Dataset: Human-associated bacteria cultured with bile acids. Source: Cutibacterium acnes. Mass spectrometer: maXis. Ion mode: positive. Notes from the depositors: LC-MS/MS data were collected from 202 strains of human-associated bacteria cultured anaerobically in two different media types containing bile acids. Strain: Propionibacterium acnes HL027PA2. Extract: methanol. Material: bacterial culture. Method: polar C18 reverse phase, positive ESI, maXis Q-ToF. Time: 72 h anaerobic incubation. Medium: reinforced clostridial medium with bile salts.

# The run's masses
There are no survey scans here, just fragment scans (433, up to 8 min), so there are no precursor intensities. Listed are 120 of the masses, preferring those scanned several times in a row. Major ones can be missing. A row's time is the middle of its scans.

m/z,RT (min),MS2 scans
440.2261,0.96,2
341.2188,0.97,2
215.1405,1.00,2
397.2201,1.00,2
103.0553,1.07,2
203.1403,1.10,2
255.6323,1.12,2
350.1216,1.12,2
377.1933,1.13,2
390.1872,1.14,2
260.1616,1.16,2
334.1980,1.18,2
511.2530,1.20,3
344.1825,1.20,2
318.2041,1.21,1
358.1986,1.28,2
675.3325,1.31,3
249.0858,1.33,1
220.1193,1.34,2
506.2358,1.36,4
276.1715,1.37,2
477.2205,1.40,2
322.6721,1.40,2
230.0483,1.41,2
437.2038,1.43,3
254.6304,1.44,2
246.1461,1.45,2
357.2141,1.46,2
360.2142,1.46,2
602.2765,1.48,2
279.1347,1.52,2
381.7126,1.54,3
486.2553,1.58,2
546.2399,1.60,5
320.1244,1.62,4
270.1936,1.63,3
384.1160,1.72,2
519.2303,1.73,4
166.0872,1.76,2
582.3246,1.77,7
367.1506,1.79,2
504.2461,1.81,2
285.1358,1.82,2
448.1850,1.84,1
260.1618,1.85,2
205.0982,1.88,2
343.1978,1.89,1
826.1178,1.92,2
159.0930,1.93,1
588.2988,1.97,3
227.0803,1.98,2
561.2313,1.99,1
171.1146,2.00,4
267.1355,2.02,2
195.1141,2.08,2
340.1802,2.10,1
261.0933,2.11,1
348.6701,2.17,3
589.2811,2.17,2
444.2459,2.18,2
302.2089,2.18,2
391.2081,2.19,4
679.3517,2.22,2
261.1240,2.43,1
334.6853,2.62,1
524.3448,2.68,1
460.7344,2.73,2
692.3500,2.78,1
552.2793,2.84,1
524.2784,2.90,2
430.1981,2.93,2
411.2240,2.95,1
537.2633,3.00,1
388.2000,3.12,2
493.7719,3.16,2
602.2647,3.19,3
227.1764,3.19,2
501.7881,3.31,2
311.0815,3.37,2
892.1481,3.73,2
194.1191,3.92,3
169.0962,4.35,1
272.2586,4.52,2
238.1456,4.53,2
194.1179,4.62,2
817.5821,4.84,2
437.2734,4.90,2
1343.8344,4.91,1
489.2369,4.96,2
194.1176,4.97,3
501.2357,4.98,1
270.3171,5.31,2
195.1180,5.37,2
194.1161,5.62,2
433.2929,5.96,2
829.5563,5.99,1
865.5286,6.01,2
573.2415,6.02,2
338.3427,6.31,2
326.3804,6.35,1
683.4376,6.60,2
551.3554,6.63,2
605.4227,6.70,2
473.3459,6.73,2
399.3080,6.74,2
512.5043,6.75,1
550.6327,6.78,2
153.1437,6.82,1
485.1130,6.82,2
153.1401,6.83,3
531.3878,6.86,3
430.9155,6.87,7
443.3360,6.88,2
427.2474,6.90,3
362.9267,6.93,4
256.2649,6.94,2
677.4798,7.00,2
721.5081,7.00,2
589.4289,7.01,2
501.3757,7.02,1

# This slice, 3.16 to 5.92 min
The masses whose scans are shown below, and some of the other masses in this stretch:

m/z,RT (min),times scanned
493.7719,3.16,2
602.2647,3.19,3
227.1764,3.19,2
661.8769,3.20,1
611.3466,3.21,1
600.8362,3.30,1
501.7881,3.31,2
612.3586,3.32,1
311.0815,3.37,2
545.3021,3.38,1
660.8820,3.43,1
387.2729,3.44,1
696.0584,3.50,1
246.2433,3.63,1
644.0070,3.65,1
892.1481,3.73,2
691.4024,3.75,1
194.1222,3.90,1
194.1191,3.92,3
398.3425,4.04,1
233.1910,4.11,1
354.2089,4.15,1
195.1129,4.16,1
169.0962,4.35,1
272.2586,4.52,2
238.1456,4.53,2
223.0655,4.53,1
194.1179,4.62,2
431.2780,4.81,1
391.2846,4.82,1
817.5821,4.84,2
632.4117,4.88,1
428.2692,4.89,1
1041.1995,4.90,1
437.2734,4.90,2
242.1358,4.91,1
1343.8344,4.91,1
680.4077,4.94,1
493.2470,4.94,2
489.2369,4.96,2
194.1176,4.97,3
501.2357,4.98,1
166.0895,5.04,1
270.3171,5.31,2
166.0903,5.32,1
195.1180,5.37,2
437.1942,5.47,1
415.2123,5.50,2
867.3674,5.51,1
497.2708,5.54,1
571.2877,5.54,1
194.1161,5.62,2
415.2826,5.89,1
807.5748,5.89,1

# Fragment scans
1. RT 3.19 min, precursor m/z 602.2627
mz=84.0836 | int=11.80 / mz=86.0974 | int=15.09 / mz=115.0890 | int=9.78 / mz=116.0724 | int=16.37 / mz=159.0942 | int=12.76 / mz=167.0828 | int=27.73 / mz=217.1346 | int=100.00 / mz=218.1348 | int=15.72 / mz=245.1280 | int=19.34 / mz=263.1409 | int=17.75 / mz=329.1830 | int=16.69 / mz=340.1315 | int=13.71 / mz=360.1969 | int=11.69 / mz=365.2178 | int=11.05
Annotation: Ion C29H40N5O7S+, likely [M+H]+ of C29H39N5O7S; structure open. A better scan would help confirm this.
Chance of each structure for C29H39N5O7S [M+H]+:
CSCCC(NC(=O)C1CCC(=O)N1)C(=O)N1CCCC1C(=O)NC(Cc1ccccc1)C(=O)N1CCCC1C(=O)O (in silico), p=0.18
none of these, p=0.82
Peak formulas, by exact mass:
365.2178 C18H29N4O4+
340.1315 C15H22N3O4S+
329.1830 C14H25N4O5+
245.1280 C14H17N2O2+
217.1346 C13H17N2O+
159.0942 C7H15N2S+
86.0974 C5H12N+

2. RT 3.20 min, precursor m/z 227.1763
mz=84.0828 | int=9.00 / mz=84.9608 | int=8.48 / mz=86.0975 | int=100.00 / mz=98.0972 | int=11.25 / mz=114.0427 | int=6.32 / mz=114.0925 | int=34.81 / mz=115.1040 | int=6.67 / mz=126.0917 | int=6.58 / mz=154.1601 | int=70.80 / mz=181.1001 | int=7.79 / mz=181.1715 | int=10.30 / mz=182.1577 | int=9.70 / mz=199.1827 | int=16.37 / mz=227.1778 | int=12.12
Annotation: Tentative composition C12H23N2O2+.

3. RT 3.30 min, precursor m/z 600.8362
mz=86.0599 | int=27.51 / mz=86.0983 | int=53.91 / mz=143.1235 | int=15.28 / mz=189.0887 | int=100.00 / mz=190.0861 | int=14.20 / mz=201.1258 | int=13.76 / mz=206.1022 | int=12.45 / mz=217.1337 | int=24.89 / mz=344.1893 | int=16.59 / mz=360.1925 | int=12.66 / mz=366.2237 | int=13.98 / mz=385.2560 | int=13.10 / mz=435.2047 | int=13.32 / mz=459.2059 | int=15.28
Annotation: Small ions: 86.0599 C4H8NO+. No formula scored well. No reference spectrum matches.

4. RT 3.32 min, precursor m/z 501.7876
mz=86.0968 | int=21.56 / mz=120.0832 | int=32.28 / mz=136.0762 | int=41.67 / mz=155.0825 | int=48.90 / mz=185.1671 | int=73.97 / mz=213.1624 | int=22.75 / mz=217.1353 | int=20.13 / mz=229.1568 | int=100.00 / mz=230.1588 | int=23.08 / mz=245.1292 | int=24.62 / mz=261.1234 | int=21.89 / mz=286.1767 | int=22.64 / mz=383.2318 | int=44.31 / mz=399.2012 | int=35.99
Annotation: Small ions: 136.0762 C8H10NO+, 86.0968 C5H12N+. Often a marker: 136.0762 (tyrosine immonium), 86.0968 (leucine or isoleucine immonium); isomers are possible. No formula scored well. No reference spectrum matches.

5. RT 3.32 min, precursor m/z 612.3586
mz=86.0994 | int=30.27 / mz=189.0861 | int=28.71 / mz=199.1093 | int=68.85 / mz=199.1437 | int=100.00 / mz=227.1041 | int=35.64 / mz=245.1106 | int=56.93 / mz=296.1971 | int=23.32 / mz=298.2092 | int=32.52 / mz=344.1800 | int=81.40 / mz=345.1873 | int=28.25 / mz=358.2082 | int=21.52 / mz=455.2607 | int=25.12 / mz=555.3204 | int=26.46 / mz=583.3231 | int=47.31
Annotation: No formula scored well. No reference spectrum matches.

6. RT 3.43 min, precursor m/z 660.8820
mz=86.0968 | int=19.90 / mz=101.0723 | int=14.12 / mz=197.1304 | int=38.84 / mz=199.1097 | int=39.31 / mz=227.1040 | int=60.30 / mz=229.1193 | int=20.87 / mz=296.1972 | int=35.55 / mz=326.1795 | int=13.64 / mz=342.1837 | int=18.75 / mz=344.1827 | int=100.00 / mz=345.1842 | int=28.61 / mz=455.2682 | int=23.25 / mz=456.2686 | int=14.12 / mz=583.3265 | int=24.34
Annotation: Small ions: 86.0968 C5H12N+. Often a marker: 86.0968 (leucine or isoleucine immonium); isomers are possible. No formula scored well. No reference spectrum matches.

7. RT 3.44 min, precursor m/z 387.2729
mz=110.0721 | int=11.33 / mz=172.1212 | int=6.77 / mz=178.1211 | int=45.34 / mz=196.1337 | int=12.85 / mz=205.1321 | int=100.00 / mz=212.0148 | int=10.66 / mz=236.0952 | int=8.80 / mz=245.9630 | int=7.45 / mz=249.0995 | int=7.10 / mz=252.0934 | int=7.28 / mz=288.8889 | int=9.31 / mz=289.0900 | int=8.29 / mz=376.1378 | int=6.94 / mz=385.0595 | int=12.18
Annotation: Tentative composition C20H36N4NaO2+. A better scan would help confirm this.
Peak formulas, by exact mass:
205.1321 C10H18N2NaO+ loss of C10H18N2O
196.1337 C11H18NO2+ loss of C9H18N3Na
110.0721 C5H8N3+

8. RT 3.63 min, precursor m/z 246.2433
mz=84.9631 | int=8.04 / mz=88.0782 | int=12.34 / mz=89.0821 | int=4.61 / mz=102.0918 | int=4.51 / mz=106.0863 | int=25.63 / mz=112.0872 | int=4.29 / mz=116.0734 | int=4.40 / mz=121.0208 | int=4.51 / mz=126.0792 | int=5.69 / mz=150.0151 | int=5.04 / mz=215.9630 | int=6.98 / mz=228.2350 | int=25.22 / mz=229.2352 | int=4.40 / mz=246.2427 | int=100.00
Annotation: Composition C14H32NO2+; not identified further.

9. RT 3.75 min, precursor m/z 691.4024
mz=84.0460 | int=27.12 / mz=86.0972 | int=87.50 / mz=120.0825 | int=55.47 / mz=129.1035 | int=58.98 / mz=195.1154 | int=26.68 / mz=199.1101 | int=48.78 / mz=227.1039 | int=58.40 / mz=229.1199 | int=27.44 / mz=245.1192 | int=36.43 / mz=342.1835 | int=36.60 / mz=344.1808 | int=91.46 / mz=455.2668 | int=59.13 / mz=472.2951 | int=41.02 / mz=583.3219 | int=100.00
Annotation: Small ions: 86.0972 C5H12N+. Often a marker: 86.0972 (leucine or isoleucine immonium); isomers are possible. No formula scored well. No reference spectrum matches.

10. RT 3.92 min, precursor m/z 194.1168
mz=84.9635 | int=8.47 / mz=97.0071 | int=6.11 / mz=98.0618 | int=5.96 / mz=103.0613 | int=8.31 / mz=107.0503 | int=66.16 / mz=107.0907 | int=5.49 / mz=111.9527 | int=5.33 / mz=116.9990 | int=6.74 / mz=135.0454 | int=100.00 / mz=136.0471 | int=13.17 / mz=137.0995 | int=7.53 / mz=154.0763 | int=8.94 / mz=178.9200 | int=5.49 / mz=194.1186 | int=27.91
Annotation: Composition C11H16NO2+; not identified further. A better scan would help confirm this.

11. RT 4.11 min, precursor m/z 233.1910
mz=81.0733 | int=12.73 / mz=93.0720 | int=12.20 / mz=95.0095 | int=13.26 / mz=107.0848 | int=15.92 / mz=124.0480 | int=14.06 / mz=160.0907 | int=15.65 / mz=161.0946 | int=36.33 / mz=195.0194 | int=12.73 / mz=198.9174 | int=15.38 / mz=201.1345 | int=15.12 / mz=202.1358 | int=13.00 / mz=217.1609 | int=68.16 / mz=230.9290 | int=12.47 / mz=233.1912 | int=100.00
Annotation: Composition C16H25O+; not identified further. A better scan would help confirm this.

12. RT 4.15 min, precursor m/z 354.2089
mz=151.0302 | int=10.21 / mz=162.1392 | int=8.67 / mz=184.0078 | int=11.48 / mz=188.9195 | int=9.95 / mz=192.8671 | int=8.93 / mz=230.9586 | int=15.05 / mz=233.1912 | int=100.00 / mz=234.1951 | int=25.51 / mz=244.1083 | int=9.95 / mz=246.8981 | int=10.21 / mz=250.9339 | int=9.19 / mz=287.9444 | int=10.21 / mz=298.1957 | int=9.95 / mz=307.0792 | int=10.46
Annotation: Tentative composition C22H28NO3+. A better scan would help confirm this.
Peak formulas, by exact mass:
233.1912 C16H25O+ loss of C6H3NO2

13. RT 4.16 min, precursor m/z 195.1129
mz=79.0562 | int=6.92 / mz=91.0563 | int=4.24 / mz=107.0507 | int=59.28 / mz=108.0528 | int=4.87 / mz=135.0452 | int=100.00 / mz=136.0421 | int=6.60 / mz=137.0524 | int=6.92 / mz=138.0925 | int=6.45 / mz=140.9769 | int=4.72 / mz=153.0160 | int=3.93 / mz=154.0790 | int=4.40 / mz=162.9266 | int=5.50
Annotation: Composition C10H15N2O2+; not identified further. A better scan would help confirm this.

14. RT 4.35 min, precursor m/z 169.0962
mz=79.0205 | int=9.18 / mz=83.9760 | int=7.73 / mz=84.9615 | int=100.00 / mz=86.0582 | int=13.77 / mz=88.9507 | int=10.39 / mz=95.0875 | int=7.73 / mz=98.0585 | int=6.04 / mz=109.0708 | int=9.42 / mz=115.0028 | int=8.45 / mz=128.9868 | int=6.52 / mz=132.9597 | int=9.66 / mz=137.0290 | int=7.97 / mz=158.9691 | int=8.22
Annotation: Tentative composition C8H13N2O2+. A better scan would help confirm this. Some main peaks are unassigned, so the spectrum may be mixed.

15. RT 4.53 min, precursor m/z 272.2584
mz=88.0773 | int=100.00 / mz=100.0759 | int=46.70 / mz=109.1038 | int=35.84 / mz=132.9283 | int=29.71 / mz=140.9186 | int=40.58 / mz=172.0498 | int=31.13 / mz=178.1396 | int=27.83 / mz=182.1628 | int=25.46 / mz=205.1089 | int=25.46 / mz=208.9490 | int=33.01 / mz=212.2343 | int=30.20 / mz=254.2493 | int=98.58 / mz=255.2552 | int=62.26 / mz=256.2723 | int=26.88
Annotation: Composition C16H34NO2+; not identified further. Some main peaks are unassigned, so the spectrum may be mixed.

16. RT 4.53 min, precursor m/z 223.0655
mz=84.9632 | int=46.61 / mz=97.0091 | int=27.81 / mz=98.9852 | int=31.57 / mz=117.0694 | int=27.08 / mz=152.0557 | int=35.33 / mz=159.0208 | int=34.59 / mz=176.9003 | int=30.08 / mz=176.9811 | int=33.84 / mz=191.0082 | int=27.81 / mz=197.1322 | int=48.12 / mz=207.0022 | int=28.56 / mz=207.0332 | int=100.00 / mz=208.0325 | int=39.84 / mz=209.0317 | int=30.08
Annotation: Tentative composition C9H19S3+. A better scan would help confirm this. Some main peaks are unassigned, so the spectrum may be mixed.

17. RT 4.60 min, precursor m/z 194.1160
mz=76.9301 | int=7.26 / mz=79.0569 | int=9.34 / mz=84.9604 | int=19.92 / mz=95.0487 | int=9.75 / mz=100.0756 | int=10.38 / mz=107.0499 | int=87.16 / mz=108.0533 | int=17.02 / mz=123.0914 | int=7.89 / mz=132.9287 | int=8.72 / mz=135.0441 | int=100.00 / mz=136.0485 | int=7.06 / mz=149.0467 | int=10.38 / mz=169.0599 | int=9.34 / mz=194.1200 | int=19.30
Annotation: Small ions: 123.0914 C7H11N2+. No formula scored well. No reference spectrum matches.

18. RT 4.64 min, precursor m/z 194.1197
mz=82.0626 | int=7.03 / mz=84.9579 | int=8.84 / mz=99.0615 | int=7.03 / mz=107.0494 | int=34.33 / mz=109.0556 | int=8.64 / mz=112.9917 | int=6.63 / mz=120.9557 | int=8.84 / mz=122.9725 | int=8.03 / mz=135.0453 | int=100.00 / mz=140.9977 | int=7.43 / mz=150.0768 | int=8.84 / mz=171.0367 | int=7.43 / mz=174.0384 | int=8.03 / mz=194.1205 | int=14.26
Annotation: Mass differences fit C3H9N to 135.0453. Small ions: 107.0494 C7H7O+. No formula scored well. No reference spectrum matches.

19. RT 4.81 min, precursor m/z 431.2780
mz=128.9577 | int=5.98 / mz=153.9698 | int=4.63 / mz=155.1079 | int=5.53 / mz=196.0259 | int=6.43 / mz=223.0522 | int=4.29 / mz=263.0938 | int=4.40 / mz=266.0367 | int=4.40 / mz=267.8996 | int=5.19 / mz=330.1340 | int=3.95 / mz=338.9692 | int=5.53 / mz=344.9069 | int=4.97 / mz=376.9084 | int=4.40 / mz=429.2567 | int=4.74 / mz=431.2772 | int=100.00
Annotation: Tentative composition C24H40NaO5+. A better scan would help confirm this.

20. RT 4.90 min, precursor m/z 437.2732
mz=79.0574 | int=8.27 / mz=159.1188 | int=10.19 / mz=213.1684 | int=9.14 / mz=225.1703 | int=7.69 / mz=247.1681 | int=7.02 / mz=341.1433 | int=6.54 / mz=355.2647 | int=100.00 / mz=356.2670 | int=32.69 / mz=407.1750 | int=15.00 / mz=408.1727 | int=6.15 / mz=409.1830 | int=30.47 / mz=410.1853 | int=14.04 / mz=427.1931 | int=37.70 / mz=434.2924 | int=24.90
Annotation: Tentative composition C25H41O4S+. A better scan would help confirm this. Some main peaks are unassigned, so the spectrum may be mixed.

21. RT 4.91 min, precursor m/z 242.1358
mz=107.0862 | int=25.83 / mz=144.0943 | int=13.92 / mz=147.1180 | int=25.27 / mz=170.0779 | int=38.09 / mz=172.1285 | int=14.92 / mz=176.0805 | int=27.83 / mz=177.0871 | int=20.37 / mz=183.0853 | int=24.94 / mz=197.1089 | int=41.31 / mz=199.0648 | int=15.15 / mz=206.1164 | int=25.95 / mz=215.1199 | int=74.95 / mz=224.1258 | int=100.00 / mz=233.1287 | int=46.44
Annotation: Mass differences fit H2O to 224.1258. No formula scored well. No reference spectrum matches.

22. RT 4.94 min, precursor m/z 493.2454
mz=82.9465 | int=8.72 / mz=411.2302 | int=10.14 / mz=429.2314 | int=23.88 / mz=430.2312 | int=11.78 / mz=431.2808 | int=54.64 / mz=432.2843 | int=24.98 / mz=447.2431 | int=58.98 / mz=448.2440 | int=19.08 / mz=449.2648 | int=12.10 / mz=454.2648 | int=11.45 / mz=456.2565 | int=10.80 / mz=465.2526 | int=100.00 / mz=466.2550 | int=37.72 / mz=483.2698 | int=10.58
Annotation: Tentative composition C27H33N4O5+. A better scan would help confirm this.

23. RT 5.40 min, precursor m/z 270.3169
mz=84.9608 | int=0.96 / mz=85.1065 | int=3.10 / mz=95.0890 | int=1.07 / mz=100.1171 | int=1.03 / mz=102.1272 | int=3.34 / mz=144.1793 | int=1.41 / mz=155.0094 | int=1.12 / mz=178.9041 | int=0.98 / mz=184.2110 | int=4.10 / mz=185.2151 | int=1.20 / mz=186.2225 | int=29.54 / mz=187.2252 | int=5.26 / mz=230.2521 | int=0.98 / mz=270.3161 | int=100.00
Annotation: Composition C18H40N+; not identified further. Likely class: Organonitrogen compounds. A better scan would help confirm this.
Peak formulas, by exact mass:
270.3161 precursor
186.2225 C12H28N+ loss of C6H12
102.1272 C6H16N+ loss of C12H24

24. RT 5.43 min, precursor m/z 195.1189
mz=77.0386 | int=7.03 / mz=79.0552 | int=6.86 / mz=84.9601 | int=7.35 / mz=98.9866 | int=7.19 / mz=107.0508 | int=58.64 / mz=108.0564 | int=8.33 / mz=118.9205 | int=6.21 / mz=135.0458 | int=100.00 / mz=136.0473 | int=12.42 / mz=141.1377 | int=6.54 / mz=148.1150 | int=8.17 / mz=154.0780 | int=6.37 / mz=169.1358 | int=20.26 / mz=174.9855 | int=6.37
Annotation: Small ions: 77.0386 C6H5+. No formula scored well. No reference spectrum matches.

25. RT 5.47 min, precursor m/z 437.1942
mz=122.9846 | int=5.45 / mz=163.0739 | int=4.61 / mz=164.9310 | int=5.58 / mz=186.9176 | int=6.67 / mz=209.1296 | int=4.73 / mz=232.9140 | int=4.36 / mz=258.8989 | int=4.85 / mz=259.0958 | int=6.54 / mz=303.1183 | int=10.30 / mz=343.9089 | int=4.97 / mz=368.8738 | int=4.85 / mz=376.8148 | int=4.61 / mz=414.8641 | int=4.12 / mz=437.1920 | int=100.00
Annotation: Tentative composition C24H30NaO6+. A better scan would help confirm this.

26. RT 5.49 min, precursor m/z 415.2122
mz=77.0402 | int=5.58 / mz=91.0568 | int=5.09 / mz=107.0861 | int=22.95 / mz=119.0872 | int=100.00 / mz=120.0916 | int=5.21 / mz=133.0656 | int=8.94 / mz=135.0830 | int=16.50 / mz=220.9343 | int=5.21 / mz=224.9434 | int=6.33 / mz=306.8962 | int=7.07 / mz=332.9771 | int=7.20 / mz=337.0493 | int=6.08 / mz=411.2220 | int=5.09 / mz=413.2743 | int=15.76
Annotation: Composition C24H31O6+; not identified further. Some main peaks are unassigned, so the spectrum may be mixed.

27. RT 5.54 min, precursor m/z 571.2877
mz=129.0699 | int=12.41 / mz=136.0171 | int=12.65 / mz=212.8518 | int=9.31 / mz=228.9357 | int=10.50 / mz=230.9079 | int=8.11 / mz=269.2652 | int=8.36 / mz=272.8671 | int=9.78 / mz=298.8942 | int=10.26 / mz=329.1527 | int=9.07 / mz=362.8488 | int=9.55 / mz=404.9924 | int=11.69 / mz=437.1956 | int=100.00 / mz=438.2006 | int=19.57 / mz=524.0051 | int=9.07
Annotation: Tentative composition C32H43O9+. A better scan would help confirm this.
Peak formulas, by exact mass:
437.1956 C26H29O6+ loss of C6H14O3
129.0699 C10H9+

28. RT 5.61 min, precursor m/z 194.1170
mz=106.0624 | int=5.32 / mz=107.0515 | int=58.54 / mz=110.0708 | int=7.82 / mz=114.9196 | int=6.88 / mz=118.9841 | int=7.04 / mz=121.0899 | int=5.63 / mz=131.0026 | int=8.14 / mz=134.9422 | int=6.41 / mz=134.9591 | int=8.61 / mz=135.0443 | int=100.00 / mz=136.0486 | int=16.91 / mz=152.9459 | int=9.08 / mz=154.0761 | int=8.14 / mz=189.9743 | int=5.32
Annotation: Composition C11H16NO2+; not identified further. A better scan would help confirm this.
Chance of each structure:
(4-carboxyphenyl)methyl-trimethylazanium, C[N+](C)(C)Cc1ccc(C(=O)O)cc1 as [M]+, p=0.13
2-phenyl-2-(trimethylazaniumyl)acetate, C[N+](C)(C)C(C(=O)[O-])c1ccccc1 as [M+H]+, p=0.03
C[N+](C)(C)CC(=O)c1ccc(O)cc1 as [M]+ (in silico), p=0.03
none of these, p=0.81
Peak formulas, by exact mass:
135.0443 C8H7O2+ loss of C3H9N

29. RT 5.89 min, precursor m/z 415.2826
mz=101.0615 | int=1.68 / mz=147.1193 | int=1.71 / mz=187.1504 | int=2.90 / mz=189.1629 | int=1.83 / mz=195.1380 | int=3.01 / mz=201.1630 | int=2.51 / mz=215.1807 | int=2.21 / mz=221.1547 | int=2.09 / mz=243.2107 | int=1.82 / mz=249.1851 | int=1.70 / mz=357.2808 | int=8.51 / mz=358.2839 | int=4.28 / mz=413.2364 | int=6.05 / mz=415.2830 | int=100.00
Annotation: [M+Na]+ of C24H40O4; probably Deoxycholic acid, CC(CCC(=O)O)C1CCC2C3CCC4CC(O)CCC4(C)C3CC(O)C12C or a near isomer. Likely class: Steroids and steroid derivatives.
Chance of each structure for C24H40O4 [M+Na]+:
Deoxycholic acid, CC(CCC(=O)O)C1CCC2C3CCC4CC(O)CCC4(C)C3CC(O)C12C, p=0.33
CC(CCC(=O)O)C1CCC2C3CCC4CC(O)CCC4(C)C3C(O)CC12C, p=0.08
CC(CCC(=O)O)C1CC(O)C2C3CCC4CC(O)CCC4(C)C3CCC12C, p=0.04
Avideoxycholic acid, CC(CCC(=O)O)C1C(O)CC2C3CCC4CC(O)CCC4(C)C3CCC21C, p=0.04
1beta,3alpha-Dihydroxy-5beta-cholan-24-oic Acid, CC(CCC(=O)O)C1CCC2C3CCC4CC(O)CC(O)C4(C)C3CCC12C, p=0.03
none of these, p=0.48
Peak formulas, by exact mass:
415.2830 precursor
357.2808 C24H37O2+
249.1851 C16H25O2+ loss of C8H15NaO2
243.2107 C18H27+ loss of C6H13NaO4
221.1547 C14H21O2+ loss of C10H19NaO2
201.1630 C15H21+
195.1380 C12H19O2+
189.1629 C14H21+

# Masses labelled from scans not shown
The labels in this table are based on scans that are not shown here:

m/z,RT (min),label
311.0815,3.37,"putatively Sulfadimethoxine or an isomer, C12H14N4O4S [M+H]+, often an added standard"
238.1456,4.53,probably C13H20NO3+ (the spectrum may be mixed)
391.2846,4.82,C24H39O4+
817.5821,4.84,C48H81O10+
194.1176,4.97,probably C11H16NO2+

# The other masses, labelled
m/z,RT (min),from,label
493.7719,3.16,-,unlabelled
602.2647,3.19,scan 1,probably C29H39N5O7S [M+H]+
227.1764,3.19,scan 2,tentatively C12H23N2O2+
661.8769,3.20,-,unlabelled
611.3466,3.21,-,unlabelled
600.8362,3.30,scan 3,unlabelled
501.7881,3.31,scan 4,unlabelled
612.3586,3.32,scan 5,unlabelled
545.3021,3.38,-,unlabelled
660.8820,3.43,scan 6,unlabelled
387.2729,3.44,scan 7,tentatively C20H36N4NaO2+
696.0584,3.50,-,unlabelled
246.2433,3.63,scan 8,probably C14H32NO2+
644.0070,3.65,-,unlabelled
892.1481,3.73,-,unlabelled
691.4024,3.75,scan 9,unlabelled
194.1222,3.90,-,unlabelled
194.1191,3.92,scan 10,probably C11H16NO2+
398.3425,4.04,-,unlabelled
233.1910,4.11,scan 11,probably C16H25O+
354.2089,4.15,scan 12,tentatively C22H28NO3+
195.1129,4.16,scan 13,probably C10H15N2O2+
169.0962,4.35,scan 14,tentatively C8H13N2O2+ (the spectrum may be mixed)
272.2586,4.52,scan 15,probably C16H34NO2+ (the spectrum may be mixed)
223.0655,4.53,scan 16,tentatively C9H19S3+ (the spectrum may be mixed)
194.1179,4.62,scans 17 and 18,unlabelled
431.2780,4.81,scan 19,tentatively C24H40NaO5+
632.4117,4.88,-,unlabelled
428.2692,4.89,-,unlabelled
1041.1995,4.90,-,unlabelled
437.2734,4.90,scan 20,tentatively C25H41O4S+ (the spectrum may be mixed)
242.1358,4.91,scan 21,unlabelled
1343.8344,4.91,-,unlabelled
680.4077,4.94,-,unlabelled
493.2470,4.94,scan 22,tentatively C27H33N4O5+
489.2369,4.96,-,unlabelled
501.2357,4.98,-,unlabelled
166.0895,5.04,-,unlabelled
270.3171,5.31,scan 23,probably C18H40N+
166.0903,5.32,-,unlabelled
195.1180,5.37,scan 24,unlabelled
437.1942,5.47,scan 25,tentatively C24H30NaO6+
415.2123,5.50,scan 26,probably C24H31O6+ (the spectrum may be mixed)
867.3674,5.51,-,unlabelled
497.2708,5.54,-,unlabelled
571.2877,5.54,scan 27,tentatively C32H43O9+
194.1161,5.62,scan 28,probably C11H16NO2+
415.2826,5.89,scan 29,"likely Deoxycholic acid or an isomer, C24H40O4 [M+Na]+"
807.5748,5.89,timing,probably [2M+Na]+ of the molecule that gives 415.2826 (likely Deoxycholic acid or an isomer)

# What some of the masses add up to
- At 5.89 min, 2 masses probably come from one molecule, likely Deoxycholic acid or an isomer (C24H40O4): 415.2826 [M+Na]+ and 807.5748 [2M+Na]+.